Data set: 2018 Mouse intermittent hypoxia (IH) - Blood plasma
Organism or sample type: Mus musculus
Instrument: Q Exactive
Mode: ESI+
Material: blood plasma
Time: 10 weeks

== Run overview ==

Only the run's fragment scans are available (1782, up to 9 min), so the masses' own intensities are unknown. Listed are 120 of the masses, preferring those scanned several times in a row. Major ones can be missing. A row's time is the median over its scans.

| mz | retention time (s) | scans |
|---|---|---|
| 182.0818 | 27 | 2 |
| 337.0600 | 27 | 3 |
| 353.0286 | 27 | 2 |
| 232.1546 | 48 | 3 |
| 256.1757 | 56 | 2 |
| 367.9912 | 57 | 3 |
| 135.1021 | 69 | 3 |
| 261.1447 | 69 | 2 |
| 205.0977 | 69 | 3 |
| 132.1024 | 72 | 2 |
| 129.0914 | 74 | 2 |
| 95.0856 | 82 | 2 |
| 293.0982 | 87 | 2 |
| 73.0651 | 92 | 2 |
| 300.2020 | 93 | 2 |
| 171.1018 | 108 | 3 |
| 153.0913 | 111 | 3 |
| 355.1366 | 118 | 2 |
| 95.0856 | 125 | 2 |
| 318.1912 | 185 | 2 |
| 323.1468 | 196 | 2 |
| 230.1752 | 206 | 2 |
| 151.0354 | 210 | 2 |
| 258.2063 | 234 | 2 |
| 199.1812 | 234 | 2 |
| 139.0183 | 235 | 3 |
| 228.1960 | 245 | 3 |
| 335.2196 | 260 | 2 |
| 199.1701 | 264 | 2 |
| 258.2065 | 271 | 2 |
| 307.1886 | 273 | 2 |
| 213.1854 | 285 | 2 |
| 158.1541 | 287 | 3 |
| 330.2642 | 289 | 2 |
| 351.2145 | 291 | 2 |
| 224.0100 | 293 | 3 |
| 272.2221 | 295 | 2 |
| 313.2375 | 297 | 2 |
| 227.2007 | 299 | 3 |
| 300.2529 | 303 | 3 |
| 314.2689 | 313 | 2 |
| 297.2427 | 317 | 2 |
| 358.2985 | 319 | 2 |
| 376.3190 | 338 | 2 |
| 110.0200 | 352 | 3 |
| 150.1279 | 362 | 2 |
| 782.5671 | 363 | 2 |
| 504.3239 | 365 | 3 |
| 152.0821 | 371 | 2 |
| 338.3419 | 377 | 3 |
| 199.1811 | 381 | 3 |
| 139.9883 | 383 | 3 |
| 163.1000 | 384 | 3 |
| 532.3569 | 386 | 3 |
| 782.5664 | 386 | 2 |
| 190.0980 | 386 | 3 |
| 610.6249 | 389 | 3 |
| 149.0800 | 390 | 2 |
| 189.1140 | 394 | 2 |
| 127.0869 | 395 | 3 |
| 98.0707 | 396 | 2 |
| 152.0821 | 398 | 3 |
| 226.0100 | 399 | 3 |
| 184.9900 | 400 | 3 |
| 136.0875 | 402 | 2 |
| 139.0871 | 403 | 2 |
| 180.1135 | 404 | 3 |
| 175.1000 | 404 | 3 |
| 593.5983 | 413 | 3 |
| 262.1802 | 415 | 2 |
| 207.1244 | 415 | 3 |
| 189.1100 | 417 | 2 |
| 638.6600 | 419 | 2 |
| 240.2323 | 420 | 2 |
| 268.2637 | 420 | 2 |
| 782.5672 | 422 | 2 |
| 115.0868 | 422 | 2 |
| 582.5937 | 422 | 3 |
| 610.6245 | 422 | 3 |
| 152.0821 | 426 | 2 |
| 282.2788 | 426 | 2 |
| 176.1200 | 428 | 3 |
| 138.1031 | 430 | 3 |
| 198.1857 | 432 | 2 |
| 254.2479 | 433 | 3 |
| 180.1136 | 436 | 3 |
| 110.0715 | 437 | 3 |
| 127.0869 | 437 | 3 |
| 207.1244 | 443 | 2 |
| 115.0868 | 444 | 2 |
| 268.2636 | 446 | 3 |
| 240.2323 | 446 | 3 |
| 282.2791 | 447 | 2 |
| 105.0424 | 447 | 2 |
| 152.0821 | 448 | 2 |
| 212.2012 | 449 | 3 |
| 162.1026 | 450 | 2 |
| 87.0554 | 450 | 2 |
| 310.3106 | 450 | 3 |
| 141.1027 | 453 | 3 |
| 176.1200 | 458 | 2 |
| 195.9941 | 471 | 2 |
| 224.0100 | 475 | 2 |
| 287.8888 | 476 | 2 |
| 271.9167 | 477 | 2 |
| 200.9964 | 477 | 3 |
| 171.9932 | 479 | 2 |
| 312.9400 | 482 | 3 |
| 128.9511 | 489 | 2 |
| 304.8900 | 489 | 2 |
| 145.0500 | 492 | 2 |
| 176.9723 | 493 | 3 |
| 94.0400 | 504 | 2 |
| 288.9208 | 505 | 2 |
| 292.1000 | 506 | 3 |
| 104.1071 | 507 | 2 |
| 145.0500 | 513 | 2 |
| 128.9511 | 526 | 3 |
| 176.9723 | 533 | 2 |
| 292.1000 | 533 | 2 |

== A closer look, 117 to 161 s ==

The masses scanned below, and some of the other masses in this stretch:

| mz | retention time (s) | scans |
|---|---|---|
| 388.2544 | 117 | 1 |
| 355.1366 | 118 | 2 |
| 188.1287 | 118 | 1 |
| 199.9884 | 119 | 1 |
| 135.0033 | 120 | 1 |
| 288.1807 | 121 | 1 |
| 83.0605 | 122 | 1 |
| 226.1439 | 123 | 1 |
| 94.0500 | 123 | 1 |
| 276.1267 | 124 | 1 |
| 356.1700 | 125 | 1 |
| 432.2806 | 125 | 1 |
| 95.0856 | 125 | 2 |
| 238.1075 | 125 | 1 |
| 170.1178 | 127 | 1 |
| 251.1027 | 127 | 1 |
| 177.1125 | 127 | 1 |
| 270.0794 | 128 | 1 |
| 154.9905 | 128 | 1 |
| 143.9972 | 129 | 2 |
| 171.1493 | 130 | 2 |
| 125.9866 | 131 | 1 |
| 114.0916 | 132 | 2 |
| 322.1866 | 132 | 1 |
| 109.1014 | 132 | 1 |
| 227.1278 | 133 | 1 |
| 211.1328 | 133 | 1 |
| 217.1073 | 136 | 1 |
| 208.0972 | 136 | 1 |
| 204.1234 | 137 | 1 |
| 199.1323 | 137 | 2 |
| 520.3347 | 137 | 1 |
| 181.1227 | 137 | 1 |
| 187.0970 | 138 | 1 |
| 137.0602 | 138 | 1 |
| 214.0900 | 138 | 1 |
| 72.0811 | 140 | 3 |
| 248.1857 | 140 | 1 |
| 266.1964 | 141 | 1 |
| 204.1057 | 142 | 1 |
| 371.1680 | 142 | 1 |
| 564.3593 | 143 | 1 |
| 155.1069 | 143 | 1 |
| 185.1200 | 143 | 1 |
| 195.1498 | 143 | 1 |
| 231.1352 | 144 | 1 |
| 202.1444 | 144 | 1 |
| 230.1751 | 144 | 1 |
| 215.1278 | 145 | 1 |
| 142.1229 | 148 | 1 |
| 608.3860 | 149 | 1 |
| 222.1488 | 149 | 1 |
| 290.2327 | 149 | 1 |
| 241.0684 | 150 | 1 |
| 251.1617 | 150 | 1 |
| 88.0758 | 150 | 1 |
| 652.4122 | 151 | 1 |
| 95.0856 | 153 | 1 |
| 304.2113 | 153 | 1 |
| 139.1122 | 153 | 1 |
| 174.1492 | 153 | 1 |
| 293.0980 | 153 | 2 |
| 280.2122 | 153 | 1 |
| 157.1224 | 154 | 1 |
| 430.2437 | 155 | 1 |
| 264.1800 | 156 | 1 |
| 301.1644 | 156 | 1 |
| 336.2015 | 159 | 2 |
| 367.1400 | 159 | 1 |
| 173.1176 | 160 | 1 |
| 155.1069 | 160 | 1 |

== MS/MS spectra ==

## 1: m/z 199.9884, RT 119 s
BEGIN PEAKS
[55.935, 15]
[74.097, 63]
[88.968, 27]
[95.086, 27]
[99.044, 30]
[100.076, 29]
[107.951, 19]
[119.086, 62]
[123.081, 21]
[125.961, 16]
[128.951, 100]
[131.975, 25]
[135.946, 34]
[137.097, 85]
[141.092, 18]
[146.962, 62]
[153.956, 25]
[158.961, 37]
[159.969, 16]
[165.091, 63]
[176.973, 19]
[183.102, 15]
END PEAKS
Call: Likely iron adduct ion: FeC6H7N3Na+. Confidence 0.96.

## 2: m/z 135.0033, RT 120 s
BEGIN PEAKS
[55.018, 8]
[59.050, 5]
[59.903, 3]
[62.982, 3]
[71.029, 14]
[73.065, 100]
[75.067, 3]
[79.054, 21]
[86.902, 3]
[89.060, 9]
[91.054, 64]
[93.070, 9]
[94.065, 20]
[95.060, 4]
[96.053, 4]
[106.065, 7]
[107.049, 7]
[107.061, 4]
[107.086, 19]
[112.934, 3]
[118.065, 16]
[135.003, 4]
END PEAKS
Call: Formula: undetermined. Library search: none.

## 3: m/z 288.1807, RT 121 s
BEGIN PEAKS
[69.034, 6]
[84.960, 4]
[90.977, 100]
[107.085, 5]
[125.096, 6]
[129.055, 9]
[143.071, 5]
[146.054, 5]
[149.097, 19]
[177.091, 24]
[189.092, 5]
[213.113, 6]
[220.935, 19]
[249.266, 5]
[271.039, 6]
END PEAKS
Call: Fragments with one fitting formula: 129.055 C6H9O3+, 125.096 C8H13O+, 69.034 C4H5O+. Formula: undetermined. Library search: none.

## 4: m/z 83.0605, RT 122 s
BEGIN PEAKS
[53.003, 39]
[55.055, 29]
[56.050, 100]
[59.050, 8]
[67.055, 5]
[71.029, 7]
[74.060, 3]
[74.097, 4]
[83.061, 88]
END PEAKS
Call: Neutral losses: HCN to 56.050. C4H7N2+; most likely C4H6N2 as [M+H]+. No structure assigned. Confidence 0.88.
Structure candidates for C4H6N2 [M+H]+, most likely first:
- Fomepizole, Cc1cn[nH]c1 0.42
- 4-methylimidazole, Cc1cnc[nH]1 0.08
- none of these 0.50

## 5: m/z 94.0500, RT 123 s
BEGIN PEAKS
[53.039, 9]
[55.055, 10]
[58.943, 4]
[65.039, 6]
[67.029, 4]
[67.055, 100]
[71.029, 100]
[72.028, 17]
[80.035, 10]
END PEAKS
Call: Formula: undetermined. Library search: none.

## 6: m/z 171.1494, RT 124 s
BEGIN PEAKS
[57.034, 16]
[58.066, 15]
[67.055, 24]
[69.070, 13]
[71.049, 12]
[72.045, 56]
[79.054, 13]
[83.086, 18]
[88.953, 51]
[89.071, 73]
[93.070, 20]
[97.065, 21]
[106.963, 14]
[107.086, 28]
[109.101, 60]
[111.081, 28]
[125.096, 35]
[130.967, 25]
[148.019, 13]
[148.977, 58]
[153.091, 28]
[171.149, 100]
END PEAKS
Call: Assigned product ions: 125.096 C8H13O+, 109.101 C8H13+, 89.071 C3H9N2O+, 72.045 C3H6NO+. Ion formula probably C9H19N2O+. Confidence 0.63.

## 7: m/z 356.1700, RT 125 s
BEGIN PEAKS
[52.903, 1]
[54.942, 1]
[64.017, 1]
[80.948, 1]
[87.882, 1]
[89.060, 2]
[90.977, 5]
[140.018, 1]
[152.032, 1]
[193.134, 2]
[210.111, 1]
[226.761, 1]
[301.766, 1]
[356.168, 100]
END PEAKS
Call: Neutral losses: C6H10O4 to 210.111. Fragments with one fitting formula: 89.060 C4H9O2+. Commonly read as 89.060 (polyethylene glycol unit), though other structures fit. Formula: undetermined. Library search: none.

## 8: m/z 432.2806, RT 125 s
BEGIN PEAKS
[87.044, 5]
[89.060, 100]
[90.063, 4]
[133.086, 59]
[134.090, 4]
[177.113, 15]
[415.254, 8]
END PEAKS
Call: Peaks explained: 177.113 C8H17O4+, 133.086 C6H13O3+, 89.060 C4H9O2+. Likely Nonaethylene glycol, OCCOCCOCCOCCOCCOCCOCCOCCOCCO (C18H38O10, [M+NH4]+). Confidence 0.88. Likely class: Organooxygen compounds.
Structure candidates for C18H38O10 [M+NH4]+, most likely first:
- Nonaethylene glycol, OCCOCCOCCOCCOCCOCCOCCOCCOCCO 0.88
- none of these 0.12

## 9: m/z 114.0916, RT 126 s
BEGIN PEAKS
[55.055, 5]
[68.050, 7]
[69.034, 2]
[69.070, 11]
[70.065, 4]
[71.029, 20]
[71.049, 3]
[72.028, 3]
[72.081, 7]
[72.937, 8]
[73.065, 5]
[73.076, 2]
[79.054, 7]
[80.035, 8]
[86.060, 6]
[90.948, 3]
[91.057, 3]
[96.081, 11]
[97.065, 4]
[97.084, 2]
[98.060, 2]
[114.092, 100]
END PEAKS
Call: Neutral losses: H2O to 96.081, C2H2O to 72.081, CH3NO to 69.070, C2H6O to 68.050. Fragment formulas: 96.081 C6H10N+, 72.081 C4H10N+, 69.070 C5H9+. C6H12NO+; most likely C6H11NO as [M+H]+. No structure assigned. Confidence 0.75.

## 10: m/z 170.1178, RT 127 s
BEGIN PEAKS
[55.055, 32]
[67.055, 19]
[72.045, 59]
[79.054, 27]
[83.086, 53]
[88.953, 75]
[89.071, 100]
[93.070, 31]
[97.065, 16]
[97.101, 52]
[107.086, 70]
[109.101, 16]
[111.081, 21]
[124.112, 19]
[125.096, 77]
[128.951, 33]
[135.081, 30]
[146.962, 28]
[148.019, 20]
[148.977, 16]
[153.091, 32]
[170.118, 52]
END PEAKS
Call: Neutral losses: NH3 to 153.091, H2O + NH3 to 135.081, CH3NO to 125.096, C3H9NO2 to 79.054. Peaks explained: 153.091 C9H13O2+, 125.096 C8H13O+, 107.086 C8H11+, 97.101 C7H13+, 83.086 C6H11+, 72.045 C3H6NO+. Composition C9H16NO2+; not identified further. Confidence 1.00.

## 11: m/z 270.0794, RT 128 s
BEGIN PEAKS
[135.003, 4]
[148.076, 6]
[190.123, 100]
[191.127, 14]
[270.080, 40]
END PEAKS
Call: Neutral losses: SO3 to 190.123. Candidate ion formulas, none certain: C12H16NO4S+ 0.69. The first would be C12H15NO4S as [M+H]+. Assuming C12H16NO4S+: assigned ions: 190.123 C12H16NO+, 148.076 C9H10NO+. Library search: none.

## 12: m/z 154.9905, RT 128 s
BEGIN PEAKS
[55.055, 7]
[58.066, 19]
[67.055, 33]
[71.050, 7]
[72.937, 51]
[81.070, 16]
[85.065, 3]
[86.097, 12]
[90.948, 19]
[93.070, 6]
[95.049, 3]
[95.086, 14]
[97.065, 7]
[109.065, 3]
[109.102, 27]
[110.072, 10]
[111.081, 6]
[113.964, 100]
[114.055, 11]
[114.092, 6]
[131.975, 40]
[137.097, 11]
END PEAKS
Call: Likely iron adduct ion: FeC4H7N2O+. Confidence 0.95.

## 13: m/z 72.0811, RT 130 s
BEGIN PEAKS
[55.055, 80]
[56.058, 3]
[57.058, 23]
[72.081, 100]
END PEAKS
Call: Neutral losses: NH3 to 55.055. Composition C4H10N+; not identified further. Confidence 1.00.

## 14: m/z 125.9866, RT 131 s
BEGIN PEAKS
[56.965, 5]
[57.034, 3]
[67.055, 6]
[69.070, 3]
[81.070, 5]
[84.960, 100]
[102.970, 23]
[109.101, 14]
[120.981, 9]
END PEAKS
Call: Likely calcium adduct ion: CaC3H4NO2+. Confidence 0.79.

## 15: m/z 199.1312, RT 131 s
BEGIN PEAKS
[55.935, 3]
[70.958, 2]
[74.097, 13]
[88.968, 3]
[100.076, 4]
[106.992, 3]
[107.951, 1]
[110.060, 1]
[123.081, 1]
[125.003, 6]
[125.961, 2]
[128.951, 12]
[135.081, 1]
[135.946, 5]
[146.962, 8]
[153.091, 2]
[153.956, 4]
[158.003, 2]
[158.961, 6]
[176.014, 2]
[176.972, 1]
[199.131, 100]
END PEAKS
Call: Fragments with one fitting formula: 123.081 C8H11O+, 74.097 C4H12N+. Formula: undetermined. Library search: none.

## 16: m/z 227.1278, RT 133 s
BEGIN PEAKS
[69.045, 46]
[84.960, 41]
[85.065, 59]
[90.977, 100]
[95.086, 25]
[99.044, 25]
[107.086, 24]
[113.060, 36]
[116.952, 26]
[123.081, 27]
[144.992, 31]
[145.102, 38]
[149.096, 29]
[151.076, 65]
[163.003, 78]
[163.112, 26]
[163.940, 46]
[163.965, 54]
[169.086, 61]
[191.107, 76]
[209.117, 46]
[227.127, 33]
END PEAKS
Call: Neutral losses: H2O to 209.117, 2 H2O to 191.107, CH2O2 + H2O to 163.112, C5H8O4 to 95.086. Fragment formulas: 191.107 C12H15O2+, 169.086 C9H13O3+, 151.076 C9H11O2+. C12H19O4+; most likely C12H18O4 as [M+H]+. No structure assigned. Confidence 0.76.

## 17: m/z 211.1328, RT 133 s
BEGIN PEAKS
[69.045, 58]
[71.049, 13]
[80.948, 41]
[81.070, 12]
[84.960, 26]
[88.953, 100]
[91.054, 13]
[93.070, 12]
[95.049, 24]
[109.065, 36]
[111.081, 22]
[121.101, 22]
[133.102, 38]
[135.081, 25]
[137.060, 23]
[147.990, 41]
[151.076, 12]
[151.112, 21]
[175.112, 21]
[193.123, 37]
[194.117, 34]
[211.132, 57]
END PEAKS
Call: Neutral losses: H2O to 193.123, 2 H2O to 175.112, C2H4O2 to 151.112. Fragments with one fitting formula: 135.081 C9H11O+, 133.102 C10H13+, 111.081 C7H11O+, 109.065 C7H9O+, 95.049 C6H7O+. Formula: undetermined. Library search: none.

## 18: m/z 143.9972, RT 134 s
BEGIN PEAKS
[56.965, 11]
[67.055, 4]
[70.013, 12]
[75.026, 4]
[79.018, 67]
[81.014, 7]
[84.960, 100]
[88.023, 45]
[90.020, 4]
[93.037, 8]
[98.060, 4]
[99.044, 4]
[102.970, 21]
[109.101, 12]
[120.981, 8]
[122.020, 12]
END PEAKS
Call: Fragments with one fitting formula: 79.018 C5H3O+. Formula: undetermined. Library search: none.

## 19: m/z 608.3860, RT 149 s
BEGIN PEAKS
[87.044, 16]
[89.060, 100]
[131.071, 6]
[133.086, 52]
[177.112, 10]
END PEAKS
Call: Peaks explained: 133.086 C6H13O3+, 89.060 C4H9O2+. Tentative: HO-PEG13-OH (C26H54O14, [M+NH4]+), OCCOCCOCCOCCOCCOCCOCCOCCOCCOCCOCCOCCOCCO, or a close isomer.

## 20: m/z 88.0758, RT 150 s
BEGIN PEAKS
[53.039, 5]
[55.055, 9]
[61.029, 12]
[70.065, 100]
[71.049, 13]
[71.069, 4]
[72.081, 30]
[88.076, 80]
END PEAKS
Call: Fragment formulas: 71.049 C4H7O+, 70.065 C4H8N+. C4H10NO+; most likely C4H9NO as [M+H]+. No structure assigned. Confidence 0.94.
Structure candidates for C4H9NO [M+H]+, most likely first:
- Isobutyramide, CC(C)C(N)=O 0.38
- 3-aminobutan-2-one, CC(=O)C(C)N 0.05
- none of these 0.57

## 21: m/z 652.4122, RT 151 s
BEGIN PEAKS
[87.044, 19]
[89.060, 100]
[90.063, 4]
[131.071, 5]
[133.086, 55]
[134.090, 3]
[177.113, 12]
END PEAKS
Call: Fragments: 133.086 C6H13O3+, 89.060 C4H9O2+. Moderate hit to HO-PEG14-OH, OCCOCCOCCOCCOCCOCCOCCOCCOCCOCCOCCOCCOCCOCCO; C28H58O15 as [M+NH4]+. The formula is firmer than the structure.

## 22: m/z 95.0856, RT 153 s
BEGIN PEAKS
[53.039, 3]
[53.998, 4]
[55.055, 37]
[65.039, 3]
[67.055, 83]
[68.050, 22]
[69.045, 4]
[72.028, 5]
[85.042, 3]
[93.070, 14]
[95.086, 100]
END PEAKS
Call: Assigned product ions: 67.055 C5H7+, 55.055 C4H7+, 53.039 C4H5+. Composition C7H11+; not identified further. Confidence 1.00.

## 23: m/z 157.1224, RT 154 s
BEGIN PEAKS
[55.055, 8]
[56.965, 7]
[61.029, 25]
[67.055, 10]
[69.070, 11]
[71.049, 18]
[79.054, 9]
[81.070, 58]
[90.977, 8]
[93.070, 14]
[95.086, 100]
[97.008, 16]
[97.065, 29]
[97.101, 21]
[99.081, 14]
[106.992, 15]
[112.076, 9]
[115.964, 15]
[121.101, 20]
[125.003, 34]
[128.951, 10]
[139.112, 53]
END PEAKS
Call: C9H17O2+; most likely C9H16O2 as [M+H]+. No structure assigned. Confidence 0.84.

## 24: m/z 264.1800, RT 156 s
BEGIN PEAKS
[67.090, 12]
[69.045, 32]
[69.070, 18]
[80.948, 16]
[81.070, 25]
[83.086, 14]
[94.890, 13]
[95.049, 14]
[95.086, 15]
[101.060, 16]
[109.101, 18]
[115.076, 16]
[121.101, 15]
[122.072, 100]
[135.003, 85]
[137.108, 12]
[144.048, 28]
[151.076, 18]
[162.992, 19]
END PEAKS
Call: Fragments with one fitting formula: 115.076 C6H11O2+, 109.101 C8H13+, 81.070 C6H9+, 69.070 C5H9+, 69.045 C3H5N2+. Formula: undetermined. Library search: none.

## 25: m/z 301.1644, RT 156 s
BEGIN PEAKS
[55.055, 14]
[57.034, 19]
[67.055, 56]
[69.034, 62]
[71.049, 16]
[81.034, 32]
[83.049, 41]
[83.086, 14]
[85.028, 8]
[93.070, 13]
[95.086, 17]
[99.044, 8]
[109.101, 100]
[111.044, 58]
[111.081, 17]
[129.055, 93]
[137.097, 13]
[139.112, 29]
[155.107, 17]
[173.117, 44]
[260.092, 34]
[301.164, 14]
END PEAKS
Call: Composition C15H25O6+; not identified further. Confidence 0.97.

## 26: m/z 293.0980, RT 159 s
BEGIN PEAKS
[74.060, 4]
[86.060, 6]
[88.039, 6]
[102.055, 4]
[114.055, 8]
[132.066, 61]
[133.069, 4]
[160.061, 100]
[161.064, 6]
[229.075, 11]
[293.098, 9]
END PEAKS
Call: Fragment formulas: 160.061 C6H10NO4+, 132.066 C5H10NO3+, 114.055 C5H8NO2+. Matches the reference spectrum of EDTA. Formula C10H16N2O8, ion [M+H]+, structure C(=O)(O)CN(CCN(CC(=O)O)CC(=O)O)CC(=O)O. (Organic acids and derivatives / Carboxylic acids and derivatives)

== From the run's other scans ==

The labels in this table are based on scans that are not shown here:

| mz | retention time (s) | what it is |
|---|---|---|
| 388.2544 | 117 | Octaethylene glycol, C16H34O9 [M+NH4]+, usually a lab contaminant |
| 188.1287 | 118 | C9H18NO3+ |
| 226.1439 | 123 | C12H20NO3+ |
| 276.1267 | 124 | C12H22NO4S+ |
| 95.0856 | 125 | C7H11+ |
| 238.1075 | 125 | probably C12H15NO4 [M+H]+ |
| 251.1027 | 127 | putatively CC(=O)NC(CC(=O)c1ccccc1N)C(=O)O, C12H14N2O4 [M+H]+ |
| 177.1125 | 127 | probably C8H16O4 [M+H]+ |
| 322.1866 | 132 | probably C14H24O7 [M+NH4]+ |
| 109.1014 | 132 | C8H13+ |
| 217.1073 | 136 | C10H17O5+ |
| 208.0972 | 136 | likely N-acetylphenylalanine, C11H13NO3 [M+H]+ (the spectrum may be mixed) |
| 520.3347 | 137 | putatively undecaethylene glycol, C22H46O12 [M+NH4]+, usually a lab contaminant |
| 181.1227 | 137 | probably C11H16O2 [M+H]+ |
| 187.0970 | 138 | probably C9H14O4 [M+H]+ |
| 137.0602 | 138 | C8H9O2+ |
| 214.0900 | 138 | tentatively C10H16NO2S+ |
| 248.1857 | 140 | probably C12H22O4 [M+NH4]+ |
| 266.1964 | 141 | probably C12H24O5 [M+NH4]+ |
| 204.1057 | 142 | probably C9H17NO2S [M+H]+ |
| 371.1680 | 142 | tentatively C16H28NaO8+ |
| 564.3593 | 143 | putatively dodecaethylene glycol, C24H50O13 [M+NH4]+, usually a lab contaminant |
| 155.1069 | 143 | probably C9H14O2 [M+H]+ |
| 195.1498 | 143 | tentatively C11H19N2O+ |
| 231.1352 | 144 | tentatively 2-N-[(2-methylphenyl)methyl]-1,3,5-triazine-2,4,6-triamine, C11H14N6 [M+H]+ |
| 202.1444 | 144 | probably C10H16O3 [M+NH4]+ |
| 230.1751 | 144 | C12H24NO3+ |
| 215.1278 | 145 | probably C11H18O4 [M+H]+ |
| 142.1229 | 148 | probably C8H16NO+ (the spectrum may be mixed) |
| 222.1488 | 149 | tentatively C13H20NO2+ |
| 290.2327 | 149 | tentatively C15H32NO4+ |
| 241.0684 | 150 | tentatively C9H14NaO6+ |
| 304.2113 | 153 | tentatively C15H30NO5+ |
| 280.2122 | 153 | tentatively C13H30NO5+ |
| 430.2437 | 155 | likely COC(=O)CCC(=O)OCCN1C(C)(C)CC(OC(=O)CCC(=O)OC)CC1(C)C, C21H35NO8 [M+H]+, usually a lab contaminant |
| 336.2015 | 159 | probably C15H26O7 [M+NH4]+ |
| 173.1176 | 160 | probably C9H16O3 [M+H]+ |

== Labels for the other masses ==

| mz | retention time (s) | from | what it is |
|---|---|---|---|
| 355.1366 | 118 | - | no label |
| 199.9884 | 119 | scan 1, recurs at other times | probably an iron adduct ion (perhaps background, or a peak's tail) |
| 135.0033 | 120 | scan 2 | no label |
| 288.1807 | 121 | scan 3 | no label |
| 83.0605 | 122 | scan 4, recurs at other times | probably C4H6N2 [M+H]+ (perhaps background, or a peak's tail) |
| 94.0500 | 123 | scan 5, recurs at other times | no label (perhaps background, or a peak's tail) |
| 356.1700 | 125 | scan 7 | no label |
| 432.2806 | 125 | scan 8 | likely Nonaethylene glycol, C18H38O10 [M+NH4]+, usually a lab contaminant |
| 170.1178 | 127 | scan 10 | C9H16NO2+ |
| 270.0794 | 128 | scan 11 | no label |
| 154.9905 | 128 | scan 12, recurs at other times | probably an iron adduct ion (perhaps background, or a peak's tail) |
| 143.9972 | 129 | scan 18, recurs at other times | no label (perhaps background, or a peak's tail) |
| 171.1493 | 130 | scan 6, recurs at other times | tentatively C9H19N2O+ (perhaps background, or a peak's tail) |
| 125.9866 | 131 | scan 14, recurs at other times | probably a calcium adduct ion (perhaps background, or a peak's tail) |
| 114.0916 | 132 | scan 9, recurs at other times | probably C6H11NO [M+H]+ (perhaps background, or a peak's tail) |
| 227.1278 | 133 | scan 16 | probably C12H18O4 [M+H]+ |
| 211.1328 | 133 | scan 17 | no label |
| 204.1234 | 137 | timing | probably [M+NH4]+ of the molecule that gives 187.0970 (C9H14O4) |
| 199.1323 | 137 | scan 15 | no label |
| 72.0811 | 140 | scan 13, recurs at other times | C4H10N+ (perhaps background, or a peak's tail) |
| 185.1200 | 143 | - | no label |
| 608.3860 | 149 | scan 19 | tentatively HO-PEG13-OH or an isomer, C26H54O14 [M+NH4]+, usually a lab contaminant |
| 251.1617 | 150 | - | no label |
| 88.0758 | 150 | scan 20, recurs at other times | probably C4H9NO [M+H]+ (perhaps background, or a peak's tail) |
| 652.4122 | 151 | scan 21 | tentatively HO-PEG14-OH or an isomer, C28H58O15 [M+NH4]+, usually a lab contaminant |
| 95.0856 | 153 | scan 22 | C7H11+ |
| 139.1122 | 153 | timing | probably [M+H-H2O]+ of the molecule that gives 157.1224 (C9H16O2) |
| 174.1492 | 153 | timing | probably [M+NH4]+ of the molecule that gives 157.1224 (C9H16O2) |
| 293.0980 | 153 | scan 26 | putatively EDTA, C10H16N2O8 [M+H]+, usually a lab contaminant |
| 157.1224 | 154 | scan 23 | probably C9H16O2 [M+H]+ |
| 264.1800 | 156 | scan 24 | no label |
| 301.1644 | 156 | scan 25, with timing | probably [M+H-H2O]+ of the molecule that gives 336.2015 (C15H26O7) |
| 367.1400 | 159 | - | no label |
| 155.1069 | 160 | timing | probably [M+H-H2O]+ of the molecule that gives 173.1176 (C9H16O3) |

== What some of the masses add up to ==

- At 138 s, 2 masses probably come from one molecule, C9H14O4: 187.0970 [M+H]+ and 204.1234 [M+NH4]+.
- At 154 s, 3 masses probably come from one molecule, C9H16O2: 157.1224 [M+H]+, 174.1492 [M+NH4]+ and 139.1122 [M+H-H2O]+.
- At 159 s, 2 masses probably come from one molecule, C15H26O7: 336.2015 [M+NH4]+ and 301.1644 [M+H-H2O]+.
- At 160 s, 2 masses probably come from one molecule, C9H16O3: 173.1176 [M+H]+ and 155.1069 [M+H-H2O]+.